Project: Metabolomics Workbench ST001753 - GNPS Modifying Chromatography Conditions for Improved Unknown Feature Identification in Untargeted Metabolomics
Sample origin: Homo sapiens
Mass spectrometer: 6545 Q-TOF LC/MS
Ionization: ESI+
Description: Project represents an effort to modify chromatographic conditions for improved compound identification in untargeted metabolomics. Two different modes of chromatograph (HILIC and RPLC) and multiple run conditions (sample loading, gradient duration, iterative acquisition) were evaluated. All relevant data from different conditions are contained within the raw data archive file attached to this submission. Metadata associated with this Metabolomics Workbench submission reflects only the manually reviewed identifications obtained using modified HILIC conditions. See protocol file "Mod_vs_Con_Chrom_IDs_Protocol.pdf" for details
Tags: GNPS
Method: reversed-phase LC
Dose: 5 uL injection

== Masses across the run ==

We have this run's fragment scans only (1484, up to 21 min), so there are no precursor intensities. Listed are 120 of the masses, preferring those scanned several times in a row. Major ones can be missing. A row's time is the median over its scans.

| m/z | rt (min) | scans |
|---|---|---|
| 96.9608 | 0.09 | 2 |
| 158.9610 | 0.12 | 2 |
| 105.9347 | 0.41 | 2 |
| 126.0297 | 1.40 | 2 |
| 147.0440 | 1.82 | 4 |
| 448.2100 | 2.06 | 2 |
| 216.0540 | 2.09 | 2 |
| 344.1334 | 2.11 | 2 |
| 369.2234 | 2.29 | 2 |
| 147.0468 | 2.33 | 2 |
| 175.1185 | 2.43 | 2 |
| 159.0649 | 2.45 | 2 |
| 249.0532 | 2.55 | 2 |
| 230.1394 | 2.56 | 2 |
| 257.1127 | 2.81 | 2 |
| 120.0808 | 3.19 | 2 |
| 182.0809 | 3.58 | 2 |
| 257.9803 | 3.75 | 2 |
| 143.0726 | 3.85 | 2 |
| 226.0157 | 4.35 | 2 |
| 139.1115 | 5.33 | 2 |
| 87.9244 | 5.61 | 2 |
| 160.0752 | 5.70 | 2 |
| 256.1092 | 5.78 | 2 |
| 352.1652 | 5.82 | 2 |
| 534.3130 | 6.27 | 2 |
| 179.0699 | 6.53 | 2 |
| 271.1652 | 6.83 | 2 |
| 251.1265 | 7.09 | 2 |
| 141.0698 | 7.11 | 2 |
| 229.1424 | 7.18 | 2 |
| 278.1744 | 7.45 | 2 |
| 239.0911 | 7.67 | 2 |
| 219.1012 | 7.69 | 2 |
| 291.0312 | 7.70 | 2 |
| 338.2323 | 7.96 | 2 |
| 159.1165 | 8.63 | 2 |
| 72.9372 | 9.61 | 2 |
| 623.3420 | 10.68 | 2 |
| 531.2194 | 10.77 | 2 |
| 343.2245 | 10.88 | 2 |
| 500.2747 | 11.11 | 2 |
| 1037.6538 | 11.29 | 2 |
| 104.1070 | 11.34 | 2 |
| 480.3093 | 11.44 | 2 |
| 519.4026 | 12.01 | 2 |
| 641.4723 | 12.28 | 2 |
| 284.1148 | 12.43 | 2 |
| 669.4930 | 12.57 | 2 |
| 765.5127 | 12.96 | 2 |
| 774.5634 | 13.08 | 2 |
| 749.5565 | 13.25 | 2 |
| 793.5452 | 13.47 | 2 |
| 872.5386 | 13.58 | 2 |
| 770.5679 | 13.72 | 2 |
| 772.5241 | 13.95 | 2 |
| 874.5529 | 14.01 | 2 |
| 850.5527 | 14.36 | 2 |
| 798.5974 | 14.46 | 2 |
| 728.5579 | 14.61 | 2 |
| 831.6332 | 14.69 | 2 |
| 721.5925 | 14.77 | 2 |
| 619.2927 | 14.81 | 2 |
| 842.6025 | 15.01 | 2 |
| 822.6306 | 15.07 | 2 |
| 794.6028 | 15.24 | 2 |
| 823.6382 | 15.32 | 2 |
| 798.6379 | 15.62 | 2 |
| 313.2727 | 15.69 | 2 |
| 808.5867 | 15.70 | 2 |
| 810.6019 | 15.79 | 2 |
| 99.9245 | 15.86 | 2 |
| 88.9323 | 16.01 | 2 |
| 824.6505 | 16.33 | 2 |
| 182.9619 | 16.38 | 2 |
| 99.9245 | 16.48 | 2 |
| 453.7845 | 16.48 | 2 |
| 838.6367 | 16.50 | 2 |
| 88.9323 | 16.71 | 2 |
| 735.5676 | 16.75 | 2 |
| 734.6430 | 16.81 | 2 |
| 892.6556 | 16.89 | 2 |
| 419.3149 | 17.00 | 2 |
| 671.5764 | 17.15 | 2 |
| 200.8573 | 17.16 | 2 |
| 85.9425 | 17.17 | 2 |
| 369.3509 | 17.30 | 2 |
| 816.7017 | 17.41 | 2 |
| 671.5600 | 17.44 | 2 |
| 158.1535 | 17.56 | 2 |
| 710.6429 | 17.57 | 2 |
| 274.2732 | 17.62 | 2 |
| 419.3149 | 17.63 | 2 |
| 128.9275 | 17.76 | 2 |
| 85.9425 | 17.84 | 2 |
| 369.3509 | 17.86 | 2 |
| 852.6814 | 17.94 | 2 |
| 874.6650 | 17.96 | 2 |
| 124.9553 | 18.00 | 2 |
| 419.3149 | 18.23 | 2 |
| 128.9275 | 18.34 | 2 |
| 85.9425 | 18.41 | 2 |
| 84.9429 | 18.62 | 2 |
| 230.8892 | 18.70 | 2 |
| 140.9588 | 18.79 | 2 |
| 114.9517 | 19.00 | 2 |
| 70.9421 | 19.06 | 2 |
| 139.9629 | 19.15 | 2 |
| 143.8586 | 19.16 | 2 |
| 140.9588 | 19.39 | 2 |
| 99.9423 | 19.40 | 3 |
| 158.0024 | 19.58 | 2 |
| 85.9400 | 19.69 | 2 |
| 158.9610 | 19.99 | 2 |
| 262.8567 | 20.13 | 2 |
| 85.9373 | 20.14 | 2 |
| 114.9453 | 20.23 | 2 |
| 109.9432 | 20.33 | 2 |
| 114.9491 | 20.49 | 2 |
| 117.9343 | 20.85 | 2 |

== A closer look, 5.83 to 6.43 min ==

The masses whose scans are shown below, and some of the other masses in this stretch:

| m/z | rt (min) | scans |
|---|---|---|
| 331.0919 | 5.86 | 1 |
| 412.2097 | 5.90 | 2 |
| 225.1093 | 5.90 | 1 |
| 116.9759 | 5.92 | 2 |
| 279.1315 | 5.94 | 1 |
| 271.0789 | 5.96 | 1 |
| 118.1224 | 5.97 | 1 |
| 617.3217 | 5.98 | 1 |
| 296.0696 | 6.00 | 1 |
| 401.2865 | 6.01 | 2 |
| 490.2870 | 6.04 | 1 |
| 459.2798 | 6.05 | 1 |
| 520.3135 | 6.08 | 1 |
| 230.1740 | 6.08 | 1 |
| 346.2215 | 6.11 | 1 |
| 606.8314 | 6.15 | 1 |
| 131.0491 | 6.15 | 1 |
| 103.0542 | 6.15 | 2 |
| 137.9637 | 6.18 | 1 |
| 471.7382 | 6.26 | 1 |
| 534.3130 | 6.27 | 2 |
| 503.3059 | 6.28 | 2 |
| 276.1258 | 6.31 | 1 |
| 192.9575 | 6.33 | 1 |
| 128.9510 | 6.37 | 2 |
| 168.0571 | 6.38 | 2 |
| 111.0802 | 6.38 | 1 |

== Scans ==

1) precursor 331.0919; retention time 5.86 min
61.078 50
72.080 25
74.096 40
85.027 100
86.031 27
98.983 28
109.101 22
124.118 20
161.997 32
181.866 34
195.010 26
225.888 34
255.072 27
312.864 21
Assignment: Small ions: 109.101 C8H13+, 74.096 C4H12N+, 72.080 C4H10N+.

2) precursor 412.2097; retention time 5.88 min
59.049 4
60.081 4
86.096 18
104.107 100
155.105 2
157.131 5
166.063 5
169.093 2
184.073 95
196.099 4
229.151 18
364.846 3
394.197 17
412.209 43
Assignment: A weak lead: LPC 9:1;O, C17H34NO8P, [M+H]+. Estimated probability 0.95.
Fragment ions:
- 60.081: C3H10N+
- 86.096: C5H12N+
- 104.107: C5H14NO+
- 166.063: C5H13NO3P+
- 184.073: C5H15NO4P+
- 394.197: C17H33NO7P+ (loss of H2O)
- 412.209: C17H35NO8P+ (precursor)

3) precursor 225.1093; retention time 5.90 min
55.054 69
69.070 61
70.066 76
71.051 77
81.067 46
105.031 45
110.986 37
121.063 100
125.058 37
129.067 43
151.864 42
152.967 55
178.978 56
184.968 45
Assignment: Small ions: 69.070 C5H9+, 55.054 C4H7+.

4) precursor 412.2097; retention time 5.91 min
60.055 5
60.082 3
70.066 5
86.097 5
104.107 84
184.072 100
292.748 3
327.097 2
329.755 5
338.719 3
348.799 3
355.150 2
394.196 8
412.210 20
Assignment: Small ions: 104.107 C5H14NO+, 86.097 C5H12N+.

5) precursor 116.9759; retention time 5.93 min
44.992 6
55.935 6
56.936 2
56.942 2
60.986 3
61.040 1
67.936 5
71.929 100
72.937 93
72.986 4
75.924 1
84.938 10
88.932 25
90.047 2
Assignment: Likely inorganic or metal-containing ion. Estimated probability 0.80.

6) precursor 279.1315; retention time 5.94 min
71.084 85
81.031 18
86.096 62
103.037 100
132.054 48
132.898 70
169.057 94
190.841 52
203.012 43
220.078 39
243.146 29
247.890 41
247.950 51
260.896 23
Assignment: Small ions: 86.096 C5H12N+.

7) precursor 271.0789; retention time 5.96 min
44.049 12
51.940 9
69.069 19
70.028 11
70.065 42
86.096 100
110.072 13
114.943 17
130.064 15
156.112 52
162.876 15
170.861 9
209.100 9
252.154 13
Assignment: Small ions: 70.065 C4H8N+, 69.069 C5H9+, 44.049 C2H6N+.

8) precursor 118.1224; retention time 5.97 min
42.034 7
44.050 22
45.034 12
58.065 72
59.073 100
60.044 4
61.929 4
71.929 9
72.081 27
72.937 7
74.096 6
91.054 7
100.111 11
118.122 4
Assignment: Tentatively N,N-Diethylethanolamine, CCN(CC)CCO or a related isomer (C6H15NO, [M+H]+). Estimated probability 0.63.
Possible structures for C6H15NO [M+H]+ (probability):
- N,N-Diethylethanolamine, CCN(CC)CCO (39%)
- none of these (61%)
Fragment ions:
- 42.034: C2H4N+
- 44.050: C2H6N+ (loss of C4H10O)
- 45.034: C2H5O+ (loss of C4H11N)
- 58.065: C3H8N+ (loss of C3H8O)
- 72.081: C4H10N+ (loss of C2H6O)
- 74.096: C4H12N+ (loss of C2H4O)
- 100.111: C6H14N+ (loss of H2O)
- 118.122: C6H16NO+ (precursor)

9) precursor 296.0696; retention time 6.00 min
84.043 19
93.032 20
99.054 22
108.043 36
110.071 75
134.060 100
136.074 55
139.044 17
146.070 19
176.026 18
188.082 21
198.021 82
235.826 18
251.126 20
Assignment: [M+H]+ of C12H13N3O4S, probably Acetyl-sulfamethoxazole, CC(=O)Nc1ccc(S(=O)(=O)Nc2cc(C)on2)cc1. Estimated probability 0.81. Class: Benzene and substituted derivatives.
Possible structures for C12H13N3O4S [M+H]+ (probability):
- Acetyl-sulfamethoxazole, CC(=O)Nc1ccc(S(=O)(=O)Nc2cc(C)on2)cc1 (81%)
- none of these (19%)
Fragment ions:
- 84.043: C4H6NO+ (piece *c1cc(C)on1)
- 93.032: C4H3N3+•
- 99.054: C4H7N2O+ (piece *Nc1cc(C)on1)
- 110.071: C5H8N3+
- 134.060: C8H8NO+ (piece *c1ccc(NC(C)=O)cc1)
- 146.070: C8H8N3+
- 188.082: C10H10N3O+
- 198.021: C8H8NO3S+ (piece *S(=O)(=O)c1ccc(NC(C)=O)cc1)

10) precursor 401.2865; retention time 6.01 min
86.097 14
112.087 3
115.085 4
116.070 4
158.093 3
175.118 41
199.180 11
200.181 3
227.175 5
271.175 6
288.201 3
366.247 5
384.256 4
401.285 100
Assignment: [M+H]+ of C18H36N6O4: isoleucylleucylarginine, CCC(C)C(N)C(=O)NC(CC(C)C)C(=O)NC(CCCN=C(N)N)C(=O)O, or an isomer much like it. Estimated probability 0.93. Class: Polypeptides.
Fragment ions:
- 86.097: C5H12N+
- 112.087: C5H10N3+
- 116.070: C5H10NO2+
- 158.093: C6H12N3O2+
- 175.118: C6H15N4O2+
- 199.180: C11H23N2O+
- 227.175: C12H23N2O2+
- 271.175: C12H23N4O3+
- 366.247: C18H32N5O3+ (loss of H2O + NH3)
- 401.285: C18H37N6O4+ (precursor)

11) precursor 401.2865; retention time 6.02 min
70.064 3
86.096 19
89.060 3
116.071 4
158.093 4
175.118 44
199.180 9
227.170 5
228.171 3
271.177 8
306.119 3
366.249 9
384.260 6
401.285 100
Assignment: Likely formula C18H36N6O4 ([M+H]+, ion C18H37N6O4+). Estimated probability 0.93. Class: Polypeptides.
Fragment ions:
- 86.096: C5H12N+
- 116.071: C5H10NO2+
- 158.093: C6H12N3O2+
- 175.118: C6H15N4O2+
- 199.180: C11H23N2O+
- 228.171: C11H22N3O2+
- 366.249: C18H32N5O3+ (loss of H2O + NH3)
- 384.260: C18H34N5O4+ (loss of NH3)
- 401.285: C18H37N6O4+ (precursor)

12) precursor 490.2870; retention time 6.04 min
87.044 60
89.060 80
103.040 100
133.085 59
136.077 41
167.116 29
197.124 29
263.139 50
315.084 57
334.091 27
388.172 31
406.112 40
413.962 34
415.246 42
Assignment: Small ions: 89.060 C4H9O2+, 87.044 C4H7O2+.

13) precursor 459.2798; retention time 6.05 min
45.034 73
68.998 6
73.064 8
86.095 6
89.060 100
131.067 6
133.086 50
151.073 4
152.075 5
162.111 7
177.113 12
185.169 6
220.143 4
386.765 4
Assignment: Likely decaethylene glycol, OCCOCCOCCOCCOCCOCCOCCOCCOCCOCCO or a close isomer (C20H42O11, [M+H]+). Estimated probability 0.71. Class: Organooxygen compounds.
Possible structures for C20H42O11 [M+H]+ (probability):
- decaethylene glycol, OCCOCCOCCOCCOCCOCCOCCOCCOCCOCCO (39%)
- none of these (61%)
Fragment ions:
- 45.034: C2H5O+
- 68.998: C3HO2+
- 73.064: C4H9O+
- 89.060: C4H9O2+
- 133.086: C6H13O3+

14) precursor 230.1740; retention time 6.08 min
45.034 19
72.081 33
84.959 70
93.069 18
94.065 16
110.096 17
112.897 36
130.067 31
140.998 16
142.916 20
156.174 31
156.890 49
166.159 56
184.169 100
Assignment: The ion is C12H24NO3+. Estimated probability 0.93.
Fragment ions:
- 45.034: C2H5O+
- 72.081: C4H10N+
- 93.069: C7H9+
- 94.065: C6H8N+
- 110.096: C7H12N+
- 156.174: C10H22N+ (loss of C2H2O3)
- 166.159: C11H20N+ (loss of CH2O2 + H2O)
- 184.169: C11H22NO+ (loss of CH2O2)

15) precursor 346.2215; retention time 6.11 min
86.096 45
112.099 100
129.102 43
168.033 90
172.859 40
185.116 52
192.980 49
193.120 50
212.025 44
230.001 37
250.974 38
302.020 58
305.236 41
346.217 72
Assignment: Small ions: 129.102 C6H13N2O+, 86.096 C5H12N+.

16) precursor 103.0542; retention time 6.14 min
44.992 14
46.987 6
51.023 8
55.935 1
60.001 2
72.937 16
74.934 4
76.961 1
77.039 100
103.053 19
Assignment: Best ion formula, uncertain: C8H7+. Estimated probability 0.81.
Fragment ions:
- 51.023: C4H3+ (loss of C4H4)
- 77.039: C6H5+ (loss of C2H2)
- 103.053: C8H7+ (precursor)

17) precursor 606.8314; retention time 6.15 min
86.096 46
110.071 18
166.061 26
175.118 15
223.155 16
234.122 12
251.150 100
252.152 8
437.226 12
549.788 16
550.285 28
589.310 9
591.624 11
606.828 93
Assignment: Small ions: 110.071 C5H8N3+, 86.096 C5H12N+.

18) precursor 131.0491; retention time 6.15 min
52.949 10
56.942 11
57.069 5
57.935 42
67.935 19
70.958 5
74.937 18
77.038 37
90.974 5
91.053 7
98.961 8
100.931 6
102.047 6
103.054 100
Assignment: The ion is C9H7O+. Estimated probability 1.00.
Fragment ions:
- 77.038: C6H5+ (loss of C3H2O)
- 103.054: C8H7+ (loss of CO)

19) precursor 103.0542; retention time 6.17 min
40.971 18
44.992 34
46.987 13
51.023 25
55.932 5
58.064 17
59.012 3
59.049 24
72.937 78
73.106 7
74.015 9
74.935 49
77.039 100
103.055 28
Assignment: The ion is C8H7+. Possibly formed in the source. Much of the strong signal is not assigned to this ion.

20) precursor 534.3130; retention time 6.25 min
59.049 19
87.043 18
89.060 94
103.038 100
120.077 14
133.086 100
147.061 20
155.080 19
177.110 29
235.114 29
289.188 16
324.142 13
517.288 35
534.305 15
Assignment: Small ions: 133.086 C6H13O3+, 103.038 C4H7O3+, 89.060 C4H9O2+, 59.049 C3H7O+.

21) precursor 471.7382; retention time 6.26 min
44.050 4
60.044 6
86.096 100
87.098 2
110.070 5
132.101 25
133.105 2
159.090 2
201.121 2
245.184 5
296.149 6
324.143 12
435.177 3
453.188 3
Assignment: Small ions: 110.070 C5H8N3+, 86.096 C5H12N+, 60.044 C2H6NO+.

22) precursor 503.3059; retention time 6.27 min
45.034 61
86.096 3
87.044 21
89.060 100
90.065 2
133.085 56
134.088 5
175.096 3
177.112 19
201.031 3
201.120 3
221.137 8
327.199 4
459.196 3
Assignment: [M+H]+ of C22H46O12: undecaethylene glycol, OCCOCCOCCOCCOCCOCCOCCOCCOCCOCCOCCO. Estimated probability 0.92. Class: Organooxygen compounds.
Possible structures for C22H46O12 [M+H]+ (probability):
- undecaethylene glycol, OCCOCCOCCOCCOCCOCCOCCOCCOCCOCCOCCO (92%)
- none of these (8%)
Fragment ions:
- 45.034: C2H5O+
- 87.044: C4H7O2+
- 89.060: C4H9O2+ (piece *CCOCCO)
- 133.085: C6H13O3+ (piece *CCOCCOCCO)
- 177.112: C8H17O4+ (piece *CCOCCOCCOCCO)
- 221.137: C10H21O5+ (piece *CCOCCOCCOCCOCCO)
- 327.199: C14H31O8+ (piece *OCCOCCOCCOCCOCCOCCOCCO)

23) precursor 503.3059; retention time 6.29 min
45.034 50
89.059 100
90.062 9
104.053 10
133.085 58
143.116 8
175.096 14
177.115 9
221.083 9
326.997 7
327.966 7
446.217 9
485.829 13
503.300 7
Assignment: [M+H]+ of C22H46O12, probably undecaethylene glycol, OCCOCCOCCOCCOCCOCCOCCOCCOCCOCCOCCO. Estimated probability 0.90. Class: Organooxygen compounds. This scan alone may not settle the call.
Possible structures for C22H46O12 [M+H]+ (probability):
- undecaethylene glycol, OCCOCCOCCOCCOCCOCCOCCOCCOCCOCCOCCO (90%)
- none of these (10%)
Fragment ions:
- 45.034: C2H5O+
- 89.059: C4H9O2+ (piece *CCOCCO)
- 133.085: C6H13O3+ (piece *CCOCCOCCO)
- 175.096: C8H15O4+
- 503.300: C22H47O12+ (precursor)

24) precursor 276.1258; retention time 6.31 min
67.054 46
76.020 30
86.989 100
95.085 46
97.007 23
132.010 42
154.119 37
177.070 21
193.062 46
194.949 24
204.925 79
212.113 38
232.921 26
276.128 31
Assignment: Small ions: 95.085 C7H11+, 67.054 C5H7+.

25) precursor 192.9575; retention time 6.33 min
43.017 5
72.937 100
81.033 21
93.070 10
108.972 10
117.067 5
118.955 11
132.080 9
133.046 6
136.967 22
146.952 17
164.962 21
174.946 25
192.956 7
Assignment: Likely inorganic or metal-containing ion. Estimated probability 0.80.

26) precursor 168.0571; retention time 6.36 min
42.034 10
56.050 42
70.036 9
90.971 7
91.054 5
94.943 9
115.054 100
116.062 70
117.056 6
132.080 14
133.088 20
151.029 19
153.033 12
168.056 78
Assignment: Best ion formula, uncertain: C9H11ClN+. The call may need more than this one scan. Estimated probability 0.84.
Fragment ions:
- 42.034: C2H4N+
- 56.050: C3H6N+
- 91.054: C7H7+ (loss of C2H4ClN)
- 116.062: C9H8+•
- 132.080: C9H10N+ (loss of HCl)
- 153.033: C8H8ClN+•
- 168.056: C9H11ClN+ (precursor)

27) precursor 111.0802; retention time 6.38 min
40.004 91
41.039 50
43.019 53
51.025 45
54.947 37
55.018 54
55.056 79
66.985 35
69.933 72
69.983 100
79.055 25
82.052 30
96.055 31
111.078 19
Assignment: Best ion formula, uncertain: C7H11O+. The call may need more than this one scan. Much of the strong signal is not assigned to this ion.

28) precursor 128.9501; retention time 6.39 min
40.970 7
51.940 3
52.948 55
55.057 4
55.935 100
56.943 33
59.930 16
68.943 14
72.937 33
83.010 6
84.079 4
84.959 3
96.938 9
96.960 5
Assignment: Likely inorganic or metal-containing ion. Estimated probability 0.80.

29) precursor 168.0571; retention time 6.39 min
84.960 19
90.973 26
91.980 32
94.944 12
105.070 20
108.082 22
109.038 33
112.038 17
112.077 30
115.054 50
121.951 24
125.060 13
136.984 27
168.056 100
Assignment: Best ion formula, uncertain: C9H11ClN+. The call may need more than this one scan. Much of the strong signal is not assigned to this ion.

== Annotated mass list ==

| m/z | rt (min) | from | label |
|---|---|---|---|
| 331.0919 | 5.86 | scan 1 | no label |
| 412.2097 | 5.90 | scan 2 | tentatively LPC 9:1;O, C17H34NO8P [M+H]+ |
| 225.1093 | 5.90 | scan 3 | no label |
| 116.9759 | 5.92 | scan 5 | probably an inorganic or metal-containing ion |
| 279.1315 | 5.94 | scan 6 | no label |
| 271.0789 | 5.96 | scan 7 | no label |
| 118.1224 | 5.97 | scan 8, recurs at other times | tentatively N,N-Diethylethanolamine or an isomer, C6H15NO [M+H]+, usually a lab contaminant (perhaps background, or a peak's tail) |
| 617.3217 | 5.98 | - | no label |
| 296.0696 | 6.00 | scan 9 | likely Acetyl-sulfamethoxazole, C12H13N3O4S [M+H]+ |
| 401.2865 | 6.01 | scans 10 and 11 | isoleucylleucylarginine or an isomer, C18H36N6O4 [M+H]+ |
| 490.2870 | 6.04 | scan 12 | no label |
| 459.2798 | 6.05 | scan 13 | likely decaethylene glycol or an isomer, C20H42O11 [M+H]+, usually a lab contaminant |
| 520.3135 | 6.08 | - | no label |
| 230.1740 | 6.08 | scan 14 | C12H24NO3+ |
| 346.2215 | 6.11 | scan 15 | no label |
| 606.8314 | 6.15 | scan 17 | no label |
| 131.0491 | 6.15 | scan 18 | C9H7O+ |
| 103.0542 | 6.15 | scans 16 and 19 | tentatively C8H7+ |
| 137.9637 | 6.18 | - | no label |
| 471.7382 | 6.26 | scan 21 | no label |
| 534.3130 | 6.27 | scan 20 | no label |
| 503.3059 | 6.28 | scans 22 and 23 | undecaethylene glycol, C22H46O12 [M+H]+, usually a lab contaminant |
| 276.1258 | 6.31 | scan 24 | no label |
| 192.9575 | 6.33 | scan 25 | probably an inorganic or metal-containing ion |
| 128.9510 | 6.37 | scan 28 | probably an inorganic or metal-containing ion |
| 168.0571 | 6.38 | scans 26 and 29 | tentatively C9H11ClN+ |
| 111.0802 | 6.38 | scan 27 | tentatively C7H11O+ (the spectrum may be mixed) |